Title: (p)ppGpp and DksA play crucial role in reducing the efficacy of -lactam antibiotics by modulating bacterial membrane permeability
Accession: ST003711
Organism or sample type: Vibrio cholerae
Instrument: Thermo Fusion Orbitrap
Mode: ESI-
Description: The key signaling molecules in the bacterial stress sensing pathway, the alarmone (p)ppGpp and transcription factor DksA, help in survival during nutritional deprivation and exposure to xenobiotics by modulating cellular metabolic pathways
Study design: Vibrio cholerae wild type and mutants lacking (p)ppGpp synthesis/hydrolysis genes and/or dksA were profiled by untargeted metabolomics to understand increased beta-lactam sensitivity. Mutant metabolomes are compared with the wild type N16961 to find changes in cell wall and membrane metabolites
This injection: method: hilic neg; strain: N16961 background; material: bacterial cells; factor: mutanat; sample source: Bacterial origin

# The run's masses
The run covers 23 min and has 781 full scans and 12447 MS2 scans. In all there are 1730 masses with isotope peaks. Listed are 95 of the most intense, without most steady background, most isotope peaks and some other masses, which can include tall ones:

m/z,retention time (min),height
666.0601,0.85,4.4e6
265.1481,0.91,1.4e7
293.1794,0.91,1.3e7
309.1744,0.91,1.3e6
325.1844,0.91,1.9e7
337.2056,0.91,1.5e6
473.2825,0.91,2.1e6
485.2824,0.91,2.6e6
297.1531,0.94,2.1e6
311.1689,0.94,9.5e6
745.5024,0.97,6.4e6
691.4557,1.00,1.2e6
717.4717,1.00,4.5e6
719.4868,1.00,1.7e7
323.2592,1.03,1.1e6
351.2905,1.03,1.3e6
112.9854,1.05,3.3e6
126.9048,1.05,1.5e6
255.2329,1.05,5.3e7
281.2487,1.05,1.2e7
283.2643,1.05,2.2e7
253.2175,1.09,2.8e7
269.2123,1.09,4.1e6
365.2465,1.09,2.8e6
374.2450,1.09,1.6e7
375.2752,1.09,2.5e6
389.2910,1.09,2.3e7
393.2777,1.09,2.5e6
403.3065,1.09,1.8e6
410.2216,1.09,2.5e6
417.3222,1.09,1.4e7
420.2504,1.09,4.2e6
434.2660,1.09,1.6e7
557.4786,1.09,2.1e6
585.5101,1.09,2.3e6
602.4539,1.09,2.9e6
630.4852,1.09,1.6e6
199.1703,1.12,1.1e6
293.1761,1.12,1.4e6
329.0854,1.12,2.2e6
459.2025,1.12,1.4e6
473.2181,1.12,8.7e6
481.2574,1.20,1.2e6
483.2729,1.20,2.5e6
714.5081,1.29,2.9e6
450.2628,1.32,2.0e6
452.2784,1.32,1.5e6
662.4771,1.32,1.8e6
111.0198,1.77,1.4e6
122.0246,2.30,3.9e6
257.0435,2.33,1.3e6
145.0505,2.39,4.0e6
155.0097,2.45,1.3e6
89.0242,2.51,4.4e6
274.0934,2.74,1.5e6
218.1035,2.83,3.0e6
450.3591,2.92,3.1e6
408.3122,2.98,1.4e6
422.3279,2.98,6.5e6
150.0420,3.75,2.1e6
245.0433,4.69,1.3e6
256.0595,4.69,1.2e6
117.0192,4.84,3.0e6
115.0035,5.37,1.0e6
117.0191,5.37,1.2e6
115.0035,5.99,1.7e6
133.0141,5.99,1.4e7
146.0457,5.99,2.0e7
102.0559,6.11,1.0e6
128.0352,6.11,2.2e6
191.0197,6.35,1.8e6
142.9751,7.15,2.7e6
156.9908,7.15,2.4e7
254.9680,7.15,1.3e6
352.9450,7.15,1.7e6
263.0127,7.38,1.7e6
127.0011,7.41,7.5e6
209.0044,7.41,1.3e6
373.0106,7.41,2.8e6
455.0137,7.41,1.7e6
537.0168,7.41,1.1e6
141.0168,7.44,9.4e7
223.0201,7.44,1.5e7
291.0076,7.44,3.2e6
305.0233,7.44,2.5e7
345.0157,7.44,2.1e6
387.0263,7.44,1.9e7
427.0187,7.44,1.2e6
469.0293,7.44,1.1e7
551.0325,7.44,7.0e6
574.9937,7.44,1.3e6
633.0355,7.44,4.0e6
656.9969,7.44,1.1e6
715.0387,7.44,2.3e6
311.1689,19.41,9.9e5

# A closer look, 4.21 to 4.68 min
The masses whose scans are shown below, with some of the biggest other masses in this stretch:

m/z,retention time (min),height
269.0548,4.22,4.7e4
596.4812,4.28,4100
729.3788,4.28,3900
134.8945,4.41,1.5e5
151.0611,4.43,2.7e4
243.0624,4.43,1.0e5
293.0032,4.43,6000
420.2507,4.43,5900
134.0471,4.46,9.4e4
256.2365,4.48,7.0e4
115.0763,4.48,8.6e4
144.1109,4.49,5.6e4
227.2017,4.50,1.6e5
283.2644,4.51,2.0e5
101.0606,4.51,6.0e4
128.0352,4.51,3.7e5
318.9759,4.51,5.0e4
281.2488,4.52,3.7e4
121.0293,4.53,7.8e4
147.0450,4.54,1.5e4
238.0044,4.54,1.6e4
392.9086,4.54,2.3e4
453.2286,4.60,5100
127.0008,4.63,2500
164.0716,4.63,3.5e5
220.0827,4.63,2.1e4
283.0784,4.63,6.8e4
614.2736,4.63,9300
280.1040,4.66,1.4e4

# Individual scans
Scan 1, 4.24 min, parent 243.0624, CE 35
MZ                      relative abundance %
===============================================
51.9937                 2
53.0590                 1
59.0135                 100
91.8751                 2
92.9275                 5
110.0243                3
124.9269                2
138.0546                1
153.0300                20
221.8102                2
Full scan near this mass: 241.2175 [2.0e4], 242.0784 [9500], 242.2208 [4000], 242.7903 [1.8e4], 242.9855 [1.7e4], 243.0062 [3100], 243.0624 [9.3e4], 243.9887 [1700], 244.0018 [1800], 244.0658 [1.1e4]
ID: [M-H]- of C9H12N2O6; best candidate, uncertain: Pseudouridine, O=c1[nH]cc(C2OC(CO)C(O)C2O)c(=O)[nH]1.
Candidates for C9H12N2O6 [M-H]-, with the chance of each: Pseudouridine, O=c1[nH]cc(C2OC(CO)C(O)C2O)c(=O)[nH]1 0.60 | O=c1cc(C2OC(CO)C(O)C2O)[nH]c(=O)[nH]1 0.04 | not listed 0.36
Peak assignments: 153.0300: C6H5N2O3- | 59.0135: C2H3O2-

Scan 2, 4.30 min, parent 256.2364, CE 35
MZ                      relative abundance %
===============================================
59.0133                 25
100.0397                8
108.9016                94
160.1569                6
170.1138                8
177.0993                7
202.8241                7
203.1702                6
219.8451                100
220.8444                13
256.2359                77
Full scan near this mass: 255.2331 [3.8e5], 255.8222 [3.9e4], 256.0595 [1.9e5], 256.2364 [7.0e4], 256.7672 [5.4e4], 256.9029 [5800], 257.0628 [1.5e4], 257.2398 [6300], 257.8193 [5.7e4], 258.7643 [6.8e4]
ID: The ion is C16H31O2-. The selected precursor is its M+1 isotope peak. The spectrum may be mixed.

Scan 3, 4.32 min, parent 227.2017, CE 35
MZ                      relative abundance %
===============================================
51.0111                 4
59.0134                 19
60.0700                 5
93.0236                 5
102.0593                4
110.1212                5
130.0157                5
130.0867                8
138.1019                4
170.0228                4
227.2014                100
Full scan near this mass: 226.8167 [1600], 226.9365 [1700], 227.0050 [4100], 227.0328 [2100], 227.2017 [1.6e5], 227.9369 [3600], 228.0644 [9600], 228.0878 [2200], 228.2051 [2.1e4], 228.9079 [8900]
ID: The ion is C14H27O2-.

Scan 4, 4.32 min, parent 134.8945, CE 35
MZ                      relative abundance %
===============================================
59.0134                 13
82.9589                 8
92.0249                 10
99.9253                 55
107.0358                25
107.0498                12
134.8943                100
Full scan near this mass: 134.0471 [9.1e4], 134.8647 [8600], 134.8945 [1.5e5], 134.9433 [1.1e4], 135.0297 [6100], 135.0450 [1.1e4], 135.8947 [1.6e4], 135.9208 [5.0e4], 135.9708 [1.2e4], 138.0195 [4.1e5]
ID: Not annotated.

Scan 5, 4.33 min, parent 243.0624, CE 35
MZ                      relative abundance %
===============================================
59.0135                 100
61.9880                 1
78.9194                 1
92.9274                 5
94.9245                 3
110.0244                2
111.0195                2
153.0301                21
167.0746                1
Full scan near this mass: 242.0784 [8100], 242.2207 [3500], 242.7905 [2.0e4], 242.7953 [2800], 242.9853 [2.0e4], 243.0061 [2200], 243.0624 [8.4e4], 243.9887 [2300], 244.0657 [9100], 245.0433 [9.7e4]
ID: [M-H]- of C9H12N2O6; best candidate, uncertain: Pseudouridine, O=c1[nH]cc(C2OC(CO)C(O)C2O)c(=O)[nH]1.
Candidates for C9H12N2O6 [M-H]-, with the chance of each: Pseudouridine, O=c1[nH]cc(C2OC(CO)C(O)C2O)c(=O)[nH]1 0.60 | O=c1cc(C2OC(CO)C(O)C2O)[nH]c(=O)[nH]1 0.04 | not listed 0.36
Peak assignments: 153.0301: C6H5N2O3- | 59.0135: C2H3O2-

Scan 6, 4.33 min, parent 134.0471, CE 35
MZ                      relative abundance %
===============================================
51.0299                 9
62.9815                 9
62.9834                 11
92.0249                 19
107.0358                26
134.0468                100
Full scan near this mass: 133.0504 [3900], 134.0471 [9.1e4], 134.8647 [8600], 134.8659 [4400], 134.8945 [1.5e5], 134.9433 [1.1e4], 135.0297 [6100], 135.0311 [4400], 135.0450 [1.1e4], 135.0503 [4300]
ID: Ion C5H4N5-, likely [M-H]- of C5H5N5; structure open.
Candidates for C5H5N5 [M-H]-, with the chance of each: Adenine, Nc1nc[nH]c2ncnc1-2 0.49 | not listed 0.51
Peak assignments: 134.0468: precursor | 107.0358: C4H3N4- | 92.0249: C4H2N3-

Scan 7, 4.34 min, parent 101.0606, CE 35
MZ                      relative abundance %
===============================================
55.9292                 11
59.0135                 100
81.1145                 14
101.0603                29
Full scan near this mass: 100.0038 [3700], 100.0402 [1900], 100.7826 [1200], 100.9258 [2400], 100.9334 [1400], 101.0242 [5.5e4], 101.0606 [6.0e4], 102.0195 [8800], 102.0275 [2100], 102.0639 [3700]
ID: The ion is C5H9O2-. This scan alone may not settle the call. The spectrum may be mixed.
Candidates for C5H10O2 [M-H]-, with the chance of each: Propyl acetate, CCCOC(C)=O 0.14 | Isopropyl acetate, CC(=O)OC(C)C 0.09 | Methyl isobutyrate, COC(=O)C(C)C 0.04 | isovalerate, CC(C)CC(=O)O 0.04 | pent-4-ene-2,2-diol, C=CCC(C)(O)O 0.03 | not listed 0.66
Peak assignments: 101.0603: precursor | 59.0135: C2H3O2-

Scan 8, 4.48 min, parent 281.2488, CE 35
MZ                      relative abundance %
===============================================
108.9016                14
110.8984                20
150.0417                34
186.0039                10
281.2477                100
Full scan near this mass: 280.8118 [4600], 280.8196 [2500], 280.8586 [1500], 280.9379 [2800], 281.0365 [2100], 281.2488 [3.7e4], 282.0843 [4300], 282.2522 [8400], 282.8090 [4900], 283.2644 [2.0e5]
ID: Tentative composition C18H33O2-. This scan alone may not settle the call.

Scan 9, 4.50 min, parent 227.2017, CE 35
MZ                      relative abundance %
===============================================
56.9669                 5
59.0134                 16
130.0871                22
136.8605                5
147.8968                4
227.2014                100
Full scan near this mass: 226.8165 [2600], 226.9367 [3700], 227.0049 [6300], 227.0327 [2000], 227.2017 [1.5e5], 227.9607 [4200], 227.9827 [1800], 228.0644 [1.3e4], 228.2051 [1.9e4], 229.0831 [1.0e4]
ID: Tentative composition C14H27O2-.

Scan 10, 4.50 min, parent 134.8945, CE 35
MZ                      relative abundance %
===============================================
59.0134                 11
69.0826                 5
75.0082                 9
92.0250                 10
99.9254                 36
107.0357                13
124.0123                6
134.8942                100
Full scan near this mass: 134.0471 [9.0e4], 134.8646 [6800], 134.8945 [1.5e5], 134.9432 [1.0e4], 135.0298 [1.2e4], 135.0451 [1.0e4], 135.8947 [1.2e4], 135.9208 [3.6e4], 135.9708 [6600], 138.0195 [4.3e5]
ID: Unknown.

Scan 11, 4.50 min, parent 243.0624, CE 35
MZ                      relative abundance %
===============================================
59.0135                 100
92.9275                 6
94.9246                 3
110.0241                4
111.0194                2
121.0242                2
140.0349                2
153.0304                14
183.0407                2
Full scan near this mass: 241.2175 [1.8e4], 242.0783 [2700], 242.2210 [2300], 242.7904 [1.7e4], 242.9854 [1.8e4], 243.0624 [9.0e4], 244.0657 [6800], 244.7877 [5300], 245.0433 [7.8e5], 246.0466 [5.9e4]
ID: [M-H]- of C9H12N2O6; best candidate, uncertain: Pseudouridine, O=c1[nH]cc(C2OC(CO)C(O)C2O)c(=O)[nH]1.
Candidates for C9H12N2O6 [M-H]-, with the chance of each: Pseudouridine, O=c1[nH]cc(C2OC(CO)C(O)C2O)c(=O)[nH]1 0.60 | O=c1cc(C2OC(CO)C(O)C2O)[nH]c(=O)[nH]1 0.04 | not listed 0.36
Peak assignments: 153.0304: C6H5N2O3- | 59.0135: C2H3O2-

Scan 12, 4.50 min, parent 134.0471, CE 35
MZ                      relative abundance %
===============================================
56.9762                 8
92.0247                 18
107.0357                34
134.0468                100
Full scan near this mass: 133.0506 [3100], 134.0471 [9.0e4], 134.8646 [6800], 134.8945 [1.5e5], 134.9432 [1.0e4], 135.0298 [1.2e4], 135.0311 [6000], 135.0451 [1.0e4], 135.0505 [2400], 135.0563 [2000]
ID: Ion C5H4N5-, likely [M-H]- of C5H5N5; structure open.
Candidates for C5H5N5 [M-H]-, with the chance of each: Adenine, Nc1nc[nH]c2ncnc1-2 0.32 | 1H-Pyrazolo[3,4-d]pyrimidin-4-amine, Nc1ncnc2[nH]ncc12 0.03 | not listed 0.65
Peak assignments: 134.0468: precursor | 107.0357: C4H3N4- | 92.0247: C4H2N3-

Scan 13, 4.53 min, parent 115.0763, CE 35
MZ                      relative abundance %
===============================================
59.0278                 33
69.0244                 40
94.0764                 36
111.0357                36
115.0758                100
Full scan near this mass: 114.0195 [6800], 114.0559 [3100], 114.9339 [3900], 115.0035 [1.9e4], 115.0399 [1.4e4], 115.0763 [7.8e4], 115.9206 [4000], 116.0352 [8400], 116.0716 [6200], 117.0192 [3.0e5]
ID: Tentative composition C6H11O2-. This scan alone may not settle the call. Much of the strong signal is not assigned to this ion.

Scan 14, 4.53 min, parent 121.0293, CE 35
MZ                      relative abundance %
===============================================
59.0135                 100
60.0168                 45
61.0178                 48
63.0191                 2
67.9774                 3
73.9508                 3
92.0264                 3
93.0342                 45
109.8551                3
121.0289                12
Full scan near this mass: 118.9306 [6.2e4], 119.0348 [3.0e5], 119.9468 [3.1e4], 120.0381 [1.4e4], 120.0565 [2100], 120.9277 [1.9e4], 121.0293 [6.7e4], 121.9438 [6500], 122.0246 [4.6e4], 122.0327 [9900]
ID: Ion C7H5O2-, likely [M-H]- of C7H6O2; structure open.

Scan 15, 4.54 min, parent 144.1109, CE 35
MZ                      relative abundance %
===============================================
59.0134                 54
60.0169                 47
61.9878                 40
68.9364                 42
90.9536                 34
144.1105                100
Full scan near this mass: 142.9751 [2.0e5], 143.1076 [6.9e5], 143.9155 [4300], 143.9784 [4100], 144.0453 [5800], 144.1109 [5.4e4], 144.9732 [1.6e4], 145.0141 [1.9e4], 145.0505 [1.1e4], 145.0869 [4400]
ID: The ion is C8H15O2-. The selected precursor is its M+1 isotope peak.

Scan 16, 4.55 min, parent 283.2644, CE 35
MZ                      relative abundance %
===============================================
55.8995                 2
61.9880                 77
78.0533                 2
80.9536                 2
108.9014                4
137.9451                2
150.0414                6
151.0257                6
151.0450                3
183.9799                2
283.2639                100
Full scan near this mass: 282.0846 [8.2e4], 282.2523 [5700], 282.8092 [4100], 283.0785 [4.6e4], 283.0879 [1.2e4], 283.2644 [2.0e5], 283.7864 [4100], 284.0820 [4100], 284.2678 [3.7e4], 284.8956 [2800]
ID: The ion is C18H35O2-.

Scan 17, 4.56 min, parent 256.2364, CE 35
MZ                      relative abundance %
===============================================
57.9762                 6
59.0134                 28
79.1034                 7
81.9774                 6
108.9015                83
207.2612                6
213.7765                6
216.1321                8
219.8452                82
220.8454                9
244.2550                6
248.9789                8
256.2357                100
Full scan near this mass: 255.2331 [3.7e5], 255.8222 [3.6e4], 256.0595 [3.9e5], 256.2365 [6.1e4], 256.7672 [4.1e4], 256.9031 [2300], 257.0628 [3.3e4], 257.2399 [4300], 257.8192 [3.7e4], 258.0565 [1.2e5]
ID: The ion is C16H31O2-. The selected precursor is its M+1 isotope peak. The spectrum may be mixed.

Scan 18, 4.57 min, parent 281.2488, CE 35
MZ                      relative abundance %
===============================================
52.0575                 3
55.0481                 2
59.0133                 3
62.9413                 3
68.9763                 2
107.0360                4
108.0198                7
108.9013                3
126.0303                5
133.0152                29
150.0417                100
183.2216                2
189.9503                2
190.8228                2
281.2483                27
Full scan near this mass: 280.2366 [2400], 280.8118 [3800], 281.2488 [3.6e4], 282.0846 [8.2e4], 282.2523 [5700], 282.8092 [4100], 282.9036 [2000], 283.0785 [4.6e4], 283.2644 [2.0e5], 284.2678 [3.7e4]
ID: Tentative composition C18H33O2-. Much of the strong signal is not assigned to this ion.

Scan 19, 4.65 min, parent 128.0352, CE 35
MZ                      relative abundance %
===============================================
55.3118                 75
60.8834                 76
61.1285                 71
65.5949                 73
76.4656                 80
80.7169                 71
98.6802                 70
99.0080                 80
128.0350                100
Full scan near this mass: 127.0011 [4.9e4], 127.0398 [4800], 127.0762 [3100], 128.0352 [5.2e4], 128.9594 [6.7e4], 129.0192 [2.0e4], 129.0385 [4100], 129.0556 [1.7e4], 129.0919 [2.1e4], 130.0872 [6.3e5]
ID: The ion is C5H6NO3-. This scan alone may not settle the call. Much of the strong signal is not assigned to this ion.

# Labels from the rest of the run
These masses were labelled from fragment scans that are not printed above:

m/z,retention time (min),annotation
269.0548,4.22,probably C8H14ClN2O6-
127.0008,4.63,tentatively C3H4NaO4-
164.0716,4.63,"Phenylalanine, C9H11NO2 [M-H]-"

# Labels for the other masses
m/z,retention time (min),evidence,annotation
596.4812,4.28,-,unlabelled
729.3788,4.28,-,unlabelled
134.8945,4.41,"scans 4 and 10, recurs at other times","unlabelled (perhaps background, or a peak's tail)"
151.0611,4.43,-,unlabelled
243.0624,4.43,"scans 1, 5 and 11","tentatively Pseudouridine, C9H12N2O6 [M-H]-"
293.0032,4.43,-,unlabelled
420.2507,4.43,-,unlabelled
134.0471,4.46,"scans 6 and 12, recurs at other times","probably C5H5N5 [M-H]- (perhaps background, or a peak's tail)"
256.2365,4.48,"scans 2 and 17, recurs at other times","perhaps an isotope peak of C16H31O2- (perhaps background, or a peak's tail)"
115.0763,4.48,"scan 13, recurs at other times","tentatively C6H11O2- (the spectrum may be mixed) (perhaps background, or a peak's tail)"
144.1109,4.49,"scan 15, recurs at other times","perhaps an isotope peak of C8H15O2- (perhaps background, or a peak's tail)"
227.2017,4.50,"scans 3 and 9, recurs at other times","probably C14H27O2- (perhaps background, or a peak's tail)"
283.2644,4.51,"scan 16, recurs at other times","probably C18H35O2- (perhaps background, or a peak's tail)"
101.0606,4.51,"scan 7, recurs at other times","probably C5H9O2- (the spectrum may be mixed) (perhaps background, or a peak's tail)"
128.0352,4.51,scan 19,probably C5H6NO3- (the spectrum may be mixed)
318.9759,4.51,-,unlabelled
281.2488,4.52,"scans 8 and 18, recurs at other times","tentatively C18H33O2- (perhaps background, or a peak's tail)"
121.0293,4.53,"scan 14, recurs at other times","probably C7H6O2 [M-H]- (perhaps background, or a peak's tail)"
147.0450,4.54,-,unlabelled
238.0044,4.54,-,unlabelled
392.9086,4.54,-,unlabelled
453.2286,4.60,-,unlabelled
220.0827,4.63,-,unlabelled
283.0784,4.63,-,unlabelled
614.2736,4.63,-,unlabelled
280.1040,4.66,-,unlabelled